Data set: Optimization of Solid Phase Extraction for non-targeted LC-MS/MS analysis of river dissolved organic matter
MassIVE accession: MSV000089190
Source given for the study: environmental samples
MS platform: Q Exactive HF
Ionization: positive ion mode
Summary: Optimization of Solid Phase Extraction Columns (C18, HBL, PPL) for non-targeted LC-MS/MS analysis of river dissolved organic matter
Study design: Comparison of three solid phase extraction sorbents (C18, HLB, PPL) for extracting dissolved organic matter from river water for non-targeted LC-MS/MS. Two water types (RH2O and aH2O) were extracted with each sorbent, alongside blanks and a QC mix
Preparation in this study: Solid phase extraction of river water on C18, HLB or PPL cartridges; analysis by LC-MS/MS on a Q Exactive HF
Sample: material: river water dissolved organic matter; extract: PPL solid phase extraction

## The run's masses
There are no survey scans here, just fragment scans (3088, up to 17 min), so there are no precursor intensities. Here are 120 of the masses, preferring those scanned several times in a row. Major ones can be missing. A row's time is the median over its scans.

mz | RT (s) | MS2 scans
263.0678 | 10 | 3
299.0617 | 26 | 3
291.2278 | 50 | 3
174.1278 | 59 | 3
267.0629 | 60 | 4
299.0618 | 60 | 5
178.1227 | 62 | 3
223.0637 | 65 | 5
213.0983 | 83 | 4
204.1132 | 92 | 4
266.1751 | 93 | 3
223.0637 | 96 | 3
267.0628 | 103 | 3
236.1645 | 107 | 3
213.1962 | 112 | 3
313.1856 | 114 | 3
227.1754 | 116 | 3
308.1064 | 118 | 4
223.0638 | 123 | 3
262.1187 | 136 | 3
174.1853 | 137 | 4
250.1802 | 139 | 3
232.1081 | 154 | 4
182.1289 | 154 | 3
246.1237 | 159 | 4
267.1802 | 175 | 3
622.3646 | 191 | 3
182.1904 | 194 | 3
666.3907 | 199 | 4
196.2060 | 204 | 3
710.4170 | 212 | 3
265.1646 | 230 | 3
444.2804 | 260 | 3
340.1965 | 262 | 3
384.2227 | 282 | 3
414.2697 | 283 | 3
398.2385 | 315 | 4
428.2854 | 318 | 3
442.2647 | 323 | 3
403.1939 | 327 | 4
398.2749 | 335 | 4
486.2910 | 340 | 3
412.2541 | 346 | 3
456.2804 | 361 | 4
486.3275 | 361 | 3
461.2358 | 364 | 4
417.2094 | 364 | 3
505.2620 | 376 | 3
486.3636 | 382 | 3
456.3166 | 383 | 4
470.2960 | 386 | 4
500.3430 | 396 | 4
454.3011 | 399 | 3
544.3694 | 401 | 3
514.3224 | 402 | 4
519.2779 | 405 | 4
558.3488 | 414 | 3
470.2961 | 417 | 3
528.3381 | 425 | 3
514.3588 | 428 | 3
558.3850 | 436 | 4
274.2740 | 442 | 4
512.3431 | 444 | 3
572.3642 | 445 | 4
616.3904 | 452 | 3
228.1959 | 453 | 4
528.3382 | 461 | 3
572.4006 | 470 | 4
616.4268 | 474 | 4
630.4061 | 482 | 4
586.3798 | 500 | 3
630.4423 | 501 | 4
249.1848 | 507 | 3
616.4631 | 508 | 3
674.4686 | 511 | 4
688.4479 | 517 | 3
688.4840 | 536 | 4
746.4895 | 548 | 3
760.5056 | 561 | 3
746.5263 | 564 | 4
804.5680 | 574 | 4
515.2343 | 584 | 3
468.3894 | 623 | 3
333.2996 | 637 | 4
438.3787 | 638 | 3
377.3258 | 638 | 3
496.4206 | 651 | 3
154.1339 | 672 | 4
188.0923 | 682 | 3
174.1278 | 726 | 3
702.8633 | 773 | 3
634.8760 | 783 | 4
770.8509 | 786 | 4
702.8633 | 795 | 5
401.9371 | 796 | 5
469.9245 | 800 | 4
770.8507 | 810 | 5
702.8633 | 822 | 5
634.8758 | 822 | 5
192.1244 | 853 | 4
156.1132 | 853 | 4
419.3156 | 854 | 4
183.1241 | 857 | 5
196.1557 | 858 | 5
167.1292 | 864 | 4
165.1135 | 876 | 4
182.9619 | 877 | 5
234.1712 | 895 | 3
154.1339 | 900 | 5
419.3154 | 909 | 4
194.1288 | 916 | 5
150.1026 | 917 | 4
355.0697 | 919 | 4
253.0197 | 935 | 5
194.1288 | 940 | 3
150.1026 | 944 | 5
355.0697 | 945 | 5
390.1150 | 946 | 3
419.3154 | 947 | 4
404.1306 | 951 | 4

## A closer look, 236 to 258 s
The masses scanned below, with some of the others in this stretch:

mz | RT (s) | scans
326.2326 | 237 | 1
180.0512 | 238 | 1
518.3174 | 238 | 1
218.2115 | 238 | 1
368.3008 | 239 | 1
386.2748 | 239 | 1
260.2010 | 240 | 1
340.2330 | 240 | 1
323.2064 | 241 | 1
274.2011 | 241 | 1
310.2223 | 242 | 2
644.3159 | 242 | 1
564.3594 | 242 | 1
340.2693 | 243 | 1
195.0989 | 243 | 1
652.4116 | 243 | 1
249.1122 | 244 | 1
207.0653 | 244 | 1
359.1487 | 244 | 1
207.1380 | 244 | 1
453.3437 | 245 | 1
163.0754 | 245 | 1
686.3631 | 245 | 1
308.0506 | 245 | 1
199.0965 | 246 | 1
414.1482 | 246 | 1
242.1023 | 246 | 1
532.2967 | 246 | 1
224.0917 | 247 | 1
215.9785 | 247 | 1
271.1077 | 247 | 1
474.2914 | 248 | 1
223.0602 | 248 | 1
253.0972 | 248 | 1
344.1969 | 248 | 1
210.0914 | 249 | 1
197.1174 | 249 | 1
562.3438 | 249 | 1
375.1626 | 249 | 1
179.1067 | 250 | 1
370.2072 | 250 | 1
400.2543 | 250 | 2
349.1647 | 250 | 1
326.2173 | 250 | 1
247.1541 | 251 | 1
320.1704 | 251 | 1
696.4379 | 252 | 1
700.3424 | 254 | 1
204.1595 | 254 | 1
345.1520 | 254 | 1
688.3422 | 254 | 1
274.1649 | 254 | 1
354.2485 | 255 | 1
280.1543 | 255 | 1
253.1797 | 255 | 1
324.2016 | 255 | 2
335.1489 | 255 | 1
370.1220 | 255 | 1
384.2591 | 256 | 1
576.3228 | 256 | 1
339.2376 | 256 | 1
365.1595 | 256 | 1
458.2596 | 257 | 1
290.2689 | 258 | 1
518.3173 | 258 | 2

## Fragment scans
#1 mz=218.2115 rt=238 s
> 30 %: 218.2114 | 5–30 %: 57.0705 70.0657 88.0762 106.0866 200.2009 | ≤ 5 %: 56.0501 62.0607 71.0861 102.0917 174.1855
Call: Likely formula C12H27NO2 ([M+H]+, ion C12H28NO2+). Confidence 0.90. Class: Organonitrogen compounds.
Annotated peaks:
  56.0501 = C3H6N+
  57.0705 = C4H9+
  62.0607 = C2H8NO+
  70.0657 = C4H8N+
  71.0861 = C5H11+
  88.0762 = C4H10NO+
  102.0917 = C5H12NO+
  106.0866 = C4H12NO2+
  174.1855 = C10H24NO+
  200.2009 = C12H26NO+
  218.2114 = C12H28NO2+ (precursor)

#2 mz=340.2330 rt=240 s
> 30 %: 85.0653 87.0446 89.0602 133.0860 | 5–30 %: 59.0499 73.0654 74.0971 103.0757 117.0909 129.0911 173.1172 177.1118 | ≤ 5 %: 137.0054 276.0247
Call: [M+NH4]+ of C15H30O7; best candidate, uncertain: C=CCOCCOCCOCCOCCOCCOCCO. Confidence 0.53.
Annotated peaks:
  59.0499 = C3H7O+
  73.0654 = C4H9O+
  85.0653 = C5H9O+
  87.0446 = C4H7O2+
  89.0602 = C4H9O2+
  103.0757 = C5H11O2+
  117.0909 = C6H13O2+
  129.0911 = C7H13O2+
  133.0860 = C6H13O3+
  173.1172 = C9H17O3+
  177.1118 = C8H17O4+
Chance of each structure for C15H30O7 [M+NH4]+:
  C=CCOCCOCCOCCOCCOCCOCCO (0.53)
  C=C(C)OCCOCCOCCOCCOCCOCCO (0.04)
  none of these (0.43)

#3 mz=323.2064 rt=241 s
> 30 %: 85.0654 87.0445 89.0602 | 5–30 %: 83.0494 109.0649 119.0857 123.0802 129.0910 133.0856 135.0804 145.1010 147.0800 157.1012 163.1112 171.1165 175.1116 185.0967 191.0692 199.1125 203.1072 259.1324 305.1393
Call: Comes out with scan 2, and together they fit one molecule, C15H30O7, as [M+NH4]+ there and [M+H]+ here. That would make the ion C15H31O7+.
Annotated peaks:
  83.0494 = C5H7O+
  85.0654 = C5H9O+
  87.0445 = C4H7O2+
  89.0602 = C4H9O2+
  109.0649 = C7H9O+
  119.0857 = C9H11+
  123.0802 = C8H11O+
  129.0910 = C7H13O2+
  133.0856 = C6H13O3+
  135.0804 = C9H11O+
  145.1010 = C11H13+
  147.0800 = C10H11O+
  157.1012 = C12H13+
  163.1112 = C11H15O+
  171.1165 = C13H15+
  175.1116 = C12H15O+

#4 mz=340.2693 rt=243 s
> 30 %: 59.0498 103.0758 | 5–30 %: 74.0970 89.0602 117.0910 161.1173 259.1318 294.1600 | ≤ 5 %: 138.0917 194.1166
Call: Likely formula C16H34O6 ([M+NH4]+, ion C16H38NO6+). Confidence 0.85. Class: Organooxygen compounds.
Annotated peaks:
  59.0498 = C3H7O+
  89.0602 = C4H9O2+
  103.0758 = C5H11O2+
  117.0910 = C6H13O2+
  161.1173 = C8H17O3+

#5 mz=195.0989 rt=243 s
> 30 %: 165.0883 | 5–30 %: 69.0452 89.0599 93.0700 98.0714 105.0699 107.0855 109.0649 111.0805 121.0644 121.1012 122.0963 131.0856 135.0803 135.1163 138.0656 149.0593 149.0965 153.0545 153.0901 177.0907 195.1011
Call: Likely formula C11H14O3 ([M+H]+, ion C11H15O3+).

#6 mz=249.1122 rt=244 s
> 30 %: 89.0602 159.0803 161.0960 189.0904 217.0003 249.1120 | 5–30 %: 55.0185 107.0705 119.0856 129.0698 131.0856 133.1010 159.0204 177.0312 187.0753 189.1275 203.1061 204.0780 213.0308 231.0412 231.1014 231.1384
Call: The ion is C14H17O4+. Confidence 0.98.
Annotated peaks:
  55.0185 = C3H3O+
  107.0705 = C4H11O3+
  119.0856 = C9H11+
  129.0698 = C10H9+
  131.0856 = C10H11+
  133.1010 = C10H13+
  159.0803 = C11H11O+
  161.0960 = C11H13O+
  187.0753 = C12H11O2+
  189.0904 = C12H13O2+
  203.1061 = C13H15O2+
  204.0780 = C12H12O3+•
  231.1014 = C14H15O3+
  249.1120 = C14H17O4+ (precursor)
Chance of each structure for C14H16O4 [M+H]+:
  C=C1C(=O)OC2CC(C)C3C=CC(=O)C3(O)CC12 (0.05)
  CC(=O)C=CC1C2CCC(=O)C3OC(=O)C1(C)C32 (0.05)
  none of these (0.90)

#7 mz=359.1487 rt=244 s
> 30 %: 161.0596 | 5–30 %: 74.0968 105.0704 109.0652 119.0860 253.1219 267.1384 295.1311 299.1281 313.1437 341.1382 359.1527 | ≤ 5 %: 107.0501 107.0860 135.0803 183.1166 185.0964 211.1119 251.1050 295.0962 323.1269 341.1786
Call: Likely formula C20H22O6 ([M+H]+, ion C20H23O6+). Confidence 0.75.
Annotated peaks:
  105.0704 = C8H9+
  107.0501 = C7H7O+
  107.0860 = C8H11+
  109.0652 = C7H9O+
  119.0860 = C9H11+
  135.0803 = C9H11O+
  161.0596 = C10H9O2+
  183.1166 = C14H15+
  185.0964 = C13H13O+
  211.1119 = C15H15O+
  253.1219 = C17H17O2+
  267.1384 = C18H19O2+
  295.0962 = C18H15O4+
  299.1281 = C18H19O4+
  313.1437 = C19H21O4+
  341.1382 = C20H21O5+
  359.1527 = C20H23O6+ (precursor)
Chance of each structure for C20H22O6 [M+H]+:
  Triptonide, CC(C)C12OC1C1OC13C1(C)CCC4=C(COC4=O)C1CC1OC13C2=O (0.40)
  Columbin, CC12CC(c3ccoc3)OC(=O)C1CCC1(C)C2C2C=CC1(O)C(=O)O2 (0.09)
  none of these (0.51)

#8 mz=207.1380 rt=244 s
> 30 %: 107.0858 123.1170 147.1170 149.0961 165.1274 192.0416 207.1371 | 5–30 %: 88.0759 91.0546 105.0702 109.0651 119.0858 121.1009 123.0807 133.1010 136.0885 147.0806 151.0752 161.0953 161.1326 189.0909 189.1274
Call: The ion is C13H19O2+. Confidence 1.00.
Annotated peaks:
  91.0546 = C7H7+
  105.0702 = C8H9+
  107.0858 = C8H11+
  109.0651 = C7H9O+
  119.0858 = C9H11+
  121.1009 = C9H13+
  123.0807 = C8H11O+
  123.1170 = C9H15+
  133.1010 = C10H13+
  136.0885 = C9H12O+•
  147.0806 = C10H11O+
  147.1170 = C11H15+
  149.0961 = C10H13O+
  151.0752 = C9H11O2+
  161.1326 = C12H17+
  165.1274 = C11H17O+
  189.1274 = C13H17O+
  207.1371 = C13H19O2+ (precursor)
Chance of each structure for C13H18O2 [M+H]+:
  4-Oxo-b-ionone, CC(=O)C=CC1=C(C)C(=O)CCC1(C)C (0.11)
  3,5,5-trimethyl-4-[(E)-3-oxobut-1-enyl]cyclohex-2-en-1-one, CC(=O)C=CC1C(C)=CC(=O)CC1(C)C (0.06)
  none of these (0.83)

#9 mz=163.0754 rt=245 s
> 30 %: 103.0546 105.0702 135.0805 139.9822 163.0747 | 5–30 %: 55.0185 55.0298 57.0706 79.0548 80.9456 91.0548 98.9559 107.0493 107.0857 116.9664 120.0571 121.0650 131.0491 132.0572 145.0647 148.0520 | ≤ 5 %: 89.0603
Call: The ion is C10H11O2+. Confidence 1.00.
Annotated peaks:
  55.0185 = C3H3O+
  79.0548 = C6H7+
  91.0548 = C7H7+
  103.0546 = C8H7+
  105.0702 = C8H9+
  107.0493 = C7H7O+
  107.0857 = C8H11+
  120.0571 = C8H8O+•
  121.0650 = C8H9O+
  131.0491 = C9H7O+
  135.0805 = C9H11O+
  145.0647 = C10H9O+
  148.0520 = C9H8O2+•
  163.0747 = C10H11O2+ (precursor)

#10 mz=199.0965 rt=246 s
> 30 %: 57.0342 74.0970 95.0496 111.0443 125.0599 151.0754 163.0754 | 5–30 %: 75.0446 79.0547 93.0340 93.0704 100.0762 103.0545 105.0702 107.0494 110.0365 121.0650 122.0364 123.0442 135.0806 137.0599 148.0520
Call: Guaifenesin, C10H14O4, [M+H]+, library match (level 2). SMILES COc1ccccc1OCC(O)CO. Class: Phenol ethers.
Annotated peaks:
  57.0342 = C3H5O+
  75.0446 = C3H7O2+
  79.0547 = C6H7+
  93.0340 = C6H5O+
  93.0704 = C7H9+
  95.0496 = C6H7O+
  103.0545 = C8H7+
  105.0702 = C8H9+
  107.0494 = C7H7O+ (piece *c1ccccc1OC)
  110.0365 = C6H6O2+•
  111.0443 = C6H7O2+
  121.0650 = C8H9O+
  122.0364 = C7H6O2+•
  123.0442 = C7H7O2+ (piece *Oc1ccccc1OC)
  125.0599 = C7H9O2+ (piece *Oc1ccccc1OC)
  135.0806 = C9H11O+
  137.0599 = C8H9O2+ (piece *COc1ccccc1OC)
  151.0754 = C9H11O2+
  163.0754 = C10H11O2+

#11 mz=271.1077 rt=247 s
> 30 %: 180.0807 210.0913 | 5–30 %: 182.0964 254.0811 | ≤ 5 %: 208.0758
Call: Putatively 10,11-Dihydro-10,11-dihydroxycarbamazepine (C15H14N2O3, [M+H]+): NC(=O)N1c2ccccc2C(O)C(O)c2ccccc21. (Benzazepines).
Annotated peaks:
  180.0807 = C13H10N+
  182.0964 = C13H12N+
  208.0758 = C14H10NO+
  210.0913 = C14H12NO+
  254.0811 = C15H12NO3+

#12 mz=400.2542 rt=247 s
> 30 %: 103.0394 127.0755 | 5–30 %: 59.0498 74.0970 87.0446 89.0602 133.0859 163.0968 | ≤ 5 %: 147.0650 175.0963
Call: Likely formula C17H34O9 ([M+NH4]+, ion C17H38NO9+). Confidence 0.97. Class: Carboxylic acids and derivatives.
Annotated peaks:
  59.0498 = C3H7O+
  87.0446 = C4H7O2+
  89.0602 = C4H9O2+
  103.0394 = C4H7O3+
  127.0755 = C7H11O2+
  133.0859 = C6H13O3+
  147.0650 = C6H11O4+
  163.0968 = C7H15O4+
  175.0963 = C8H15O4+

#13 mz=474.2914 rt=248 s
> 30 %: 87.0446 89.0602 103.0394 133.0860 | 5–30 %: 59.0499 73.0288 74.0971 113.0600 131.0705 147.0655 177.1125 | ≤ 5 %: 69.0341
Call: The ion is C20H44NO11+. Confidence 0.96.
Annotated peaks:
  59.0499 = C3H7O+
  69.0341 = C4H5O+
  73.0288 = C3H5O2+
  87.0446 = C4H7O2+
  89.0602 = C4H9O2+
  103.0394 = C4H7O3+
  113.0600 = C6H9O2+
  131.0705 = C6H11O3+
  133.0860 = C6H13O3+
  147.0655 = C6H11O4+
  177.1125 = C8H17O4+

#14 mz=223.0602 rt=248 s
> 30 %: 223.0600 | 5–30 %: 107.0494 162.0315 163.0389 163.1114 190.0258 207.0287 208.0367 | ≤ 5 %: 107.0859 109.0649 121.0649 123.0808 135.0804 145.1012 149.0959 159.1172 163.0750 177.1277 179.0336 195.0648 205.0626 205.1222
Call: Likely formula C11H10O5 ([M+H]+, ion C11H11O5+). Confidence 0.99.
Annotated peaks:
  107.0494 = C7H7O+
  107.0859 = C8H11+
  109.0649 = C7H9O+
  121.0649 = C8H9O+
  123.0808 = C8H11O+
  135.0804 = C9H11O+
  162.0315 = C9H6O3+•
  163.0389 = C9H7O3+
  179.0336 = C9H7O4+
  190.0258 = C10H6O4+•
  195.0648 = C10H11O4+
  207.0287 = C10H7O5+
  208.0367 = C10H8O5+•
  223.0600 = C11H11O5+ (precursor)
Chance of each structure for C11H10O5 [M+H]+:
  Fraxidin, COc1cc2ccc(=O)oc2c(O)c1OC (0.06)
  Isofraxidin, COc1cc2ccc(=O)oc2c(OC)c1O (0.05)
  6-hydroxy-7,8-dimethoxycoumarin, COc1c(O)cc2ccc(=O)oc2c1OC (0.03)
  none of these (0.86)

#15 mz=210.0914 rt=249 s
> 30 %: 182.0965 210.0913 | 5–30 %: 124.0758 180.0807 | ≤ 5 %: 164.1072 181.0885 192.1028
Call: The ion is C14H12NO+. Possibly formed in the source. Confidence 0.99.
Annotated peaks:
  180.0807 = C13H10N+
  181.0885 = C13H11N+•
  182.0965 = C13H12N+
  210.0913 = C14H12NO+ (precursor)

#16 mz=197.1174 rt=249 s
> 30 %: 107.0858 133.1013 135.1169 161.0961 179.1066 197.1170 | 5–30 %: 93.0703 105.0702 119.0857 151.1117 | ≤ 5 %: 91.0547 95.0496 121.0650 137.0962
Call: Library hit: Loliolide; C11H16O3; [M+H]+; CC1(C)CC(O)CC2(C)OC(=O)C=C12. Compound class: Organoheterocyclic compounds > Benzofurans.
Annotated peaks:
  91.0547 = C7H7+
  93.0703 = C7H9+
  95.0496 = C6H7O+
  105.0702 = C8H9+
  107.0858 = C8H11+
  119.0857 = C9H11+
  121.0650 = C8H9O+
  133.1013 = C10H13+
  135.1169 = C10H15+
  137.0962 = C9H13O+
  151.1117 = C10H15O+
  161.0961 = C11H13O+
  179.1066 = C11H15O2+
  197.1170 = C11H17O3+ (precursor)

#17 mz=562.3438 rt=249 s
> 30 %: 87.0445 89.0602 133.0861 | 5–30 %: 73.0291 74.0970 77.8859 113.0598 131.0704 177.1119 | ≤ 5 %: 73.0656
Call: Likely formula C24H48O13 ([M+NH4]+, ion C24H52NO13+). Confidence 0.92.
Annotated peaks:
  73.0291 = C3H5O2+
  73.0656 = C4H9O+
  87.0445 = C4H7O2+
  89.0602 = C4H9O2+
  113.0598 = C6H9O2+
  131.0704 = C6H11O3+
  133.0861 = C6H13O3+
  177.1119 = C8H17O4+
Chance of each structure for C24H48O13 [M+NH4]+:
  COC(=O)CCOCCOCCOCCOCCOCCOCCOCCOCCOCCOCCO (0.40)
  O=C(O)CCCOCCOCCOCCOCCOCCOCCOCCOCCOCCOCCO (in silico) (0.04)
  none of these (0.56)

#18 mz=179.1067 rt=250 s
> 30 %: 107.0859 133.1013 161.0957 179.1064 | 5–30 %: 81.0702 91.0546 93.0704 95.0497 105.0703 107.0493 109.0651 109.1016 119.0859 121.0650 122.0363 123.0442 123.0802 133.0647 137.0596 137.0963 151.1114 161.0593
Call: Comes out with scan 16, and together they fit one molecule, C11H16O3, as [M+H]+ there and [M+H-H2O]+ here. The ion is then C11H15O2+.
Annotated peaks:
  81.0702 = C6H9+
  91.0546 = C7H7+
  93.0704 = C7H9+
  95.0497 = C6H7O+
  105.0703 = C8H9+
  107.0493 = C7H7O+
  107.0859 = C8H11+
  109.0651 = C7H9O+
  109.1016 = C8H13+
  119.0859 = C9H11+
  121.0650 = C8H9O+
  122.0363 = C7H6O2+•
  123.0442 = C7H7O2+
  123.0802 = C8H11O+
  133.0647 = C9H9O+
  133.1013 = C10H13+
  137.0596 = C8H9O2+
  137.0963 = C9H13O+
  151.1114 = C10H15O+
  161.0957 = C11H13O+
  179.1064 = C11H15O2+ (precursor)

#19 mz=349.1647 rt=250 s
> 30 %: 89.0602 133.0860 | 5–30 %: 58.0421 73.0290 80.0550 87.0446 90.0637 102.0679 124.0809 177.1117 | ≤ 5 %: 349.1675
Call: Likely formula C19H24O6 ([M+H]+, ion C19H25O6+). Confidence 0.97.
Annotated peaks:
  73.0290 = C3H5O2+
  87.0446 = C4H7O2+
  89.0602 = C4H9O2+
  133.0860 = C6H13O3+
  177.1117 = C8H17O4+
  349.1675 = C19H25O6+ (precursor)

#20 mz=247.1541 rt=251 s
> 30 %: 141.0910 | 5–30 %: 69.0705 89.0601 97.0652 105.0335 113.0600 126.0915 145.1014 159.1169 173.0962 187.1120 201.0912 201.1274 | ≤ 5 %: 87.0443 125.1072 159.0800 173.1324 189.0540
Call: Likely formula C12H22O5 ([M+H]+, ion C12H23O5+). Confidence 0.98.
Annotated peaks:
  69.0705 = C5H9+
  87.0443 = C4H7O2+
  89.0601 = C4H9O2+
  97.0652 = C6H9O+
  105.0335 = C7H5O+
  113.0600 = C6H9O2+
  141.0910 = C8H13O2+
  145.1014 = C11H13+
  159.0800 = C11H11O+
Chance of each structure for C12H22O5 [M+H]+:
  2-[2-(2-hydroxyethoxy)ethoxy]ethyl cyclopentanecarboxylate, O=C(OCCOCCOCCO)C1CCCC1 (0.13)
  none of these (0.87)

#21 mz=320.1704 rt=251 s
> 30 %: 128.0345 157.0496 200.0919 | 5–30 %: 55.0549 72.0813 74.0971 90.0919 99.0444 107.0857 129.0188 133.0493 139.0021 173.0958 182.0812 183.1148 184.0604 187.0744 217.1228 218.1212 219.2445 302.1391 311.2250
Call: Likely formula C14H25NO7 ([M+H]+, ion C14H26NO7+). Confidence 0.93. Class: Carboxylic acids and derivatives.
Annotated peaks:
  55.0549 = C4H7+
  72.0813 = C4H10N+
  74.0971 = C4H12N+
  90.0919 = C4H12NO+
  99.0444 = C5H7O2+
  107.0857 = C8H11+
  128.0345 = C5H6NO3+
  129.0188 = C5H5O4+
  133.0493 = C5H9O4+
  157.0496 = C7H9O4+
  173.0958 = C12H13O+
  200.0919 = C9H14NO4+

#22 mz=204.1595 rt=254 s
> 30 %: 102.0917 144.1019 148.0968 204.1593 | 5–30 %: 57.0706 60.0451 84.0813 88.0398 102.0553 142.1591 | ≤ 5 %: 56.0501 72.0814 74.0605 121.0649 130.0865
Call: The ion is C10H22NO3+. Confidence 1.00. Class: Carboxylic acids and derivatives.
Annotated peaks:
  56.0501 = C3H6N+
  57.0706 = C4H9+
  60.0451 = C2H6NO+
  72.0814 = C4H10N+
  74.0605 = C3H8NO+
  84.0813 = C5H10N+
  88.0398 = C3H6NO2+
  102.0553 = C4H8NO2+
  102.0917 = C5H12NO+
  130.0865 = C6H12NO2+
  142.1591 = C9H20N+
  144.1019 = C7H14NO2+
  148.0968 = C6H14NO3+
  204.1593 = C10H22NO3+ (precursor)

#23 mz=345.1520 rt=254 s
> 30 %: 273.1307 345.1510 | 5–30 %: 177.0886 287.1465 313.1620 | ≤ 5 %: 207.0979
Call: Likely formula C14H26O8 ([M+Na]+, ion C14H26NaO8+). This ion alone may not settle the call. Confidence 0.91.
Annotated peaks:
  177.0886 = C9H14NaO2+
  273.1307 = C11H22NaO6+
  287.1465 = C12H24NaO6+
  345.1510 = C14H26NaO8+ (precursor)

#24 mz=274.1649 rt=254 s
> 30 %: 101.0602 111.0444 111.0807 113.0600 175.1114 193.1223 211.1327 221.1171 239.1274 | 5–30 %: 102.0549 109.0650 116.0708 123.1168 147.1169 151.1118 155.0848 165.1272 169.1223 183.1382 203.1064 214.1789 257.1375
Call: The ion is C13H24NO5+. Confidence 1.00.
Annotated peaks:
  101.0602 = C5H9O2+
  109.0650 = C7H9O+
  111.0444 = C6H7O2+
  111.0807 = C7H11O+
  113.0600 = C6H9O2+
  123.1168 = C9H15+
  147.1169 = C11H15+
  151.1118 = C10H15O+
  155.0848 = C12H11+
  165.1272 = C11H17O+
  169.1223 = C10H17O2+
  175.1114 = C12H15O+
  183.1382 = C11H19O2+
  193.1223 = C12H17O2+
  203.1064 = C13H15O2+
  211.1327 = C12H19O3+
  221.1171 = C13H17O3+
  239.1274 = C13H19O4+

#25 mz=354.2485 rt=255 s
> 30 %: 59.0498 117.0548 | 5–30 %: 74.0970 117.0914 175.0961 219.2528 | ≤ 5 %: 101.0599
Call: Likely formula C16H32O7 ([M+NH4]+, ion C16H36NO7+). Confidence 0.93.
Annotated peaks:
  59.0498 = C3H7O+
  101.0599 = C5H9O2+
  117.0548 = C5H9O3+
  117.0914 = C6H13O2+
  175.0961 = C8H15O4+
Chance of each structure for C16H32O7 [M+NH4]+:
  COCCOCCOCCOCCOCCC(=O)OC(C)(C)C (0.18)
  none of these (0.82)

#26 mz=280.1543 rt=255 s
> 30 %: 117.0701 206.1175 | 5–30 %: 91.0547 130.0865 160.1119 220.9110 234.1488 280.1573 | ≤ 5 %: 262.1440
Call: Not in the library, but it fragments like a known compound (O=C(O)C(CO)NCCCc1ccccc1) offset by +56.0262 = +C3H4O. That gives C15H21NO4 ([M+H]+). The link is tentative.
Annotated peaks:
  91.0547 = C7H7+
  117.0701 = C9H9+
  130.0865 = C6H12NO2+
  160.1119 = C11H14N+
  206.1175 = C12H16NO2+
  234.1488 = C14H20NO2+
  262.1440 = C15H20NO3+
  280.1573 = C15H22NO4+ (precursor)

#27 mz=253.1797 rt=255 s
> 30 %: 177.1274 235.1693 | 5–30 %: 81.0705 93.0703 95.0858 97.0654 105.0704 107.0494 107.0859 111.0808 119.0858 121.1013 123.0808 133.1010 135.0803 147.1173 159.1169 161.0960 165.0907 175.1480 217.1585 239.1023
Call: Likely formula C15H24O3 ([M+H]+, ion C15H25O3+). Confidence 0.98.
Annotated peaks:
  81.0705 = C6H9+
  93.0703 = C7H9+
  95.0858 = C7H11+
  97.0654 = C6H9O+
  105.0704 = C8H9+
  107.0494 = C7H7O+
  107.0859 = C8H11+
  111.0808 = C7H11O+
  119.0858 = C9H11+
  121.1013 = C9H13+
  123.0808 = C8H11O+
  133.1010 = C10H13+
  135.0803 = C9H11O+
  147.1173 = C11H15+
  159.1169 = C12H15+
  165.0907 = C10H13O2+
  175.1480 = C13H19+
  177.1274 = C12H17O+
  217.1585 = C15H21O+
  235.1693 = C15H23O2+

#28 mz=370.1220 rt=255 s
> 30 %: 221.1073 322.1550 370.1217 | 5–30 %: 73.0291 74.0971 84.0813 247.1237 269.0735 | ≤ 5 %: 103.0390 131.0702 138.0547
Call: Likely formula C19H19N3O3S ([M+H]+, ion C19H20N3O3S+). Confidence 0.94. Class: Benzothiazepines.
Annotated peaks:
  73.0291 = C3H5O2+
  74.0971 = C4H12N+
  84.0813 = C5H10N+
  103.0390 = C4H7O3+
  131.0702 = C6H11O3+
  138.0547 = C7H8NO2+
  221.1073 = C15H13N2+
  247.1237 = C17H15N2+
  322.1550 = C19H20N3O2+
  370.1217 = C19H20N3O3S+ (precursor)
Chance of each structure for C19H19N3O3S [M+H]+:
  O=C(O)CN1CCN(C2=Nc3ccccc3S(=O)c3ccccc32)CC1 (in silico) (0.22)
  none of these (0.78)

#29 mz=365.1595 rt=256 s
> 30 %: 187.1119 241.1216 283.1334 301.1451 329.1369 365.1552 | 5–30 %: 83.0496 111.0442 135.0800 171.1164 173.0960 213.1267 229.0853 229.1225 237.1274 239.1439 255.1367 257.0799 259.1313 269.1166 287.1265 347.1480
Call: Likely formula C19H24O7 ([M+H]+, ion C19H25O7+). Confidence 0.96.
Annotated peaks:
  83.0496 = C5H7O+
  111.0442 = C6H7O2+
  135.0800 = C9H11O+
  171.1164 = C13H15+
  173.0960 = C12H13O+
  187.1119 = C13H15O+
  213.1267 = C15H17O+
  229.0853 = C14H13O3+
  229.1225 = C15H17O2+
  237.1274 = C17H17O+
  239.1439 = C17H19O+
  283.1334 = C18H19O3+
Chance of each structure for C19H24O7 [M+H]+:
  6alpha-hydroxyeurycomalactone, CC1=CC(=O)C(O)C2(C)C1C(O)C(=O)C1(C)C3C(=O)OC(C3C)C(O)C12 (0.07)
  CC1=CC(=O)C(O)C2(C)C1CC1OC(=O)CC3CC(O)C4(O)OCC31C42 (0.04)
  none of these (0.89)

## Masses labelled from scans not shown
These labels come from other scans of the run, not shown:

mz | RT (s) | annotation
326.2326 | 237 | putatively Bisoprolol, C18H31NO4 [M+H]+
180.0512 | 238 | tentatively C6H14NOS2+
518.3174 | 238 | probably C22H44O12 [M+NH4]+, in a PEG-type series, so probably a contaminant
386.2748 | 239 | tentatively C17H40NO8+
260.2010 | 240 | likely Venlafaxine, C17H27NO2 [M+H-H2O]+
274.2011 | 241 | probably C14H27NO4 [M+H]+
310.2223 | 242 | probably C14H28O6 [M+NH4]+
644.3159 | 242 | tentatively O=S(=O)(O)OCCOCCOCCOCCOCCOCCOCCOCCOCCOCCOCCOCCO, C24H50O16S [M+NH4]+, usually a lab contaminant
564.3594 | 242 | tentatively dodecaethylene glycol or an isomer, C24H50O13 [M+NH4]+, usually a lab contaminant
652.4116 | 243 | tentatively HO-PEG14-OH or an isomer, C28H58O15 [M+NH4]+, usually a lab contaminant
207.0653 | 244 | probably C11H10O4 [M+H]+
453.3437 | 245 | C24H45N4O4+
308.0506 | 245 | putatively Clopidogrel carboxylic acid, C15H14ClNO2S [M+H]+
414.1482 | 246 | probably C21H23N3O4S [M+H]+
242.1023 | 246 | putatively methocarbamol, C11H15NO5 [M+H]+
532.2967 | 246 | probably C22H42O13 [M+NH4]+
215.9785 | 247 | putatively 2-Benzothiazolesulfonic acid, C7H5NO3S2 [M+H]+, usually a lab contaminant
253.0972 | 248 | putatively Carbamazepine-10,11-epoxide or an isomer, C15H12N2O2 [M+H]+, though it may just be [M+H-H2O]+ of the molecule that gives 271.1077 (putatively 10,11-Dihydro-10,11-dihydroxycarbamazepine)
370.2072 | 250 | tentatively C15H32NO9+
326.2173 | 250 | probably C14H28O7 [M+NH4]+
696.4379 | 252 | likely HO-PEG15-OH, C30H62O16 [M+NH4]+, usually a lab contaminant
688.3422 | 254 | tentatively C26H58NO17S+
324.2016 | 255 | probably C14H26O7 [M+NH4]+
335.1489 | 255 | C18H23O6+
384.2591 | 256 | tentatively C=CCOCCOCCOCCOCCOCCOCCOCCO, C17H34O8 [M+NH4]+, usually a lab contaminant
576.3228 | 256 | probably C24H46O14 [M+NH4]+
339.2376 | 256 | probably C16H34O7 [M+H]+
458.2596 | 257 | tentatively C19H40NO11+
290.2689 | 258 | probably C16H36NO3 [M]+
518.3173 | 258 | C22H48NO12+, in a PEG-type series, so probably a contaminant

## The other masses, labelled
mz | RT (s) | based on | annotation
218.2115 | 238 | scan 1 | probably C12H27NO2 [M+H]+
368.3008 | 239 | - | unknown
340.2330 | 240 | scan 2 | tentatively C=CCOCCOCCOCCOCCOCCOCCO, C15H30O7 [M+NH4]+, usually a lab contaminant
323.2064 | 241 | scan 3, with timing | probably [M+H]+ of the molecule that gives 340.2330 (tentatively C=CCOCCOCCOCCOCCOCCOCCO), usually a lab contaminant
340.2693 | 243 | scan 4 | probably C16H34O6 [M+NH4]+
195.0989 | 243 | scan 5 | probably C11H14O3 [M+H]+
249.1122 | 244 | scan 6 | C14H17O4+
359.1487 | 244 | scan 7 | probably C20H22O6 [M+H]+
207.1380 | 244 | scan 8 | C13H19O2+
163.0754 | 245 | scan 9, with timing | probably [M+H-2H2O]+ of the molecule that gives 199.0965 (putatively Guaifenesin)
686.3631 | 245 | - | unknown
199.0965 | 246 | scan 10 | putatively Guaifenesin, C10H14O4 [M+H]+
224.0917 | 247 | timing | probably [M+H-H2O]+ of the molecule that gives 242.1023 (putatively methocarbamol)
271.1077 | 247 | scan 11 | putatively 10,11-Dihydro-10,11-dihydroxycarbamazepine, C15H14N2O3 [M+H]+
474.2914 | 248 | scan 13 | C20H44NO11+, in a PEG-type series, so probably a contaminant
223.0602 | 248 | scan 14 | probably C11H10O5 [M+H]+
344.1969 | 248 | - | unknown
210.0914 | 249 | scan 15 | C14H12NO+
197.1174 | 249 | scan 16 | putatively Loliolide, C11H16O3 [M+H]+
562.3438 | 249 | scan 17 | probably C24H48O13 [M+NH4]+, in a PEG-type series, so probably a contaminant
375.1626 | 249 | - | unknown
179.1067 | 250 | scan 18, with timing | probably [M+H-H2O]+ of the molecule that gives 197.1174 (putatively Loliolide)
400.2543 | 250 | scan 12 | probably C17H34O9 [M+NH4]+, in a PEG-type series, so probably a contaminant
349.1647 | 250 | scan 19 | probably C19H24O6 [M+H]+
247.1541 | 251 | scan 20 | probably C12H22O5 [M+H]+
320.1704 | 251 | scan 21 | probably C14H25NO7 [M+H]+
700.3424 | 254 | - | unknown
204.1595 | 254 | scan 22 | C10H22NO3+
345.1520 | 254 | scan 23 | probably C14H26O8 [M+Na]+
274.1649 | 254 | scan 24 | C13H24NO5+
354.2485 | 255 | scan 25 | probably C16H32O7 [M+NH4]+
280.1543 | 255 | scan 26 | probably C15H21NO4 [M+H]+
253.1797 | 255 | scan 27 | probably C15H24O3 [M+H]+
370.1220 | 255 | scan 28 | probably C19H19N3O3S [M+H]+
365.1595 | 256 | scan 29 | probably C19H24O7 [M+H]+

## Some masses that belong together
- At 240 s, 2 masses probably come from one molecule, tentatively C=CCOCCOCCOCCOCCOCCOCCO (C15H30O7), usually a lab contaminant: 340.2330 [M+NH4]+ and 323.2064 [M+H]+.
- At 246 s, 2 masses probably come from one molecule, putatively Guaifenesin (C10H14O4): 199.0965 [M+H]+ and 163.0754 [M+H-2H2O]+.
- At 246 s, 2 masses probably come from one molecule, putatively methocarbamol (C11H15NO5): 242.1023 [M+H]+ and 224.0917 [M+H-H2O]+.
- At 249 s, 2 masses probably come from one molecule, putatively Loliolide (C11H16O3): 197.1174 [M+H]+ and 179.1067 [M+H-H2O]+.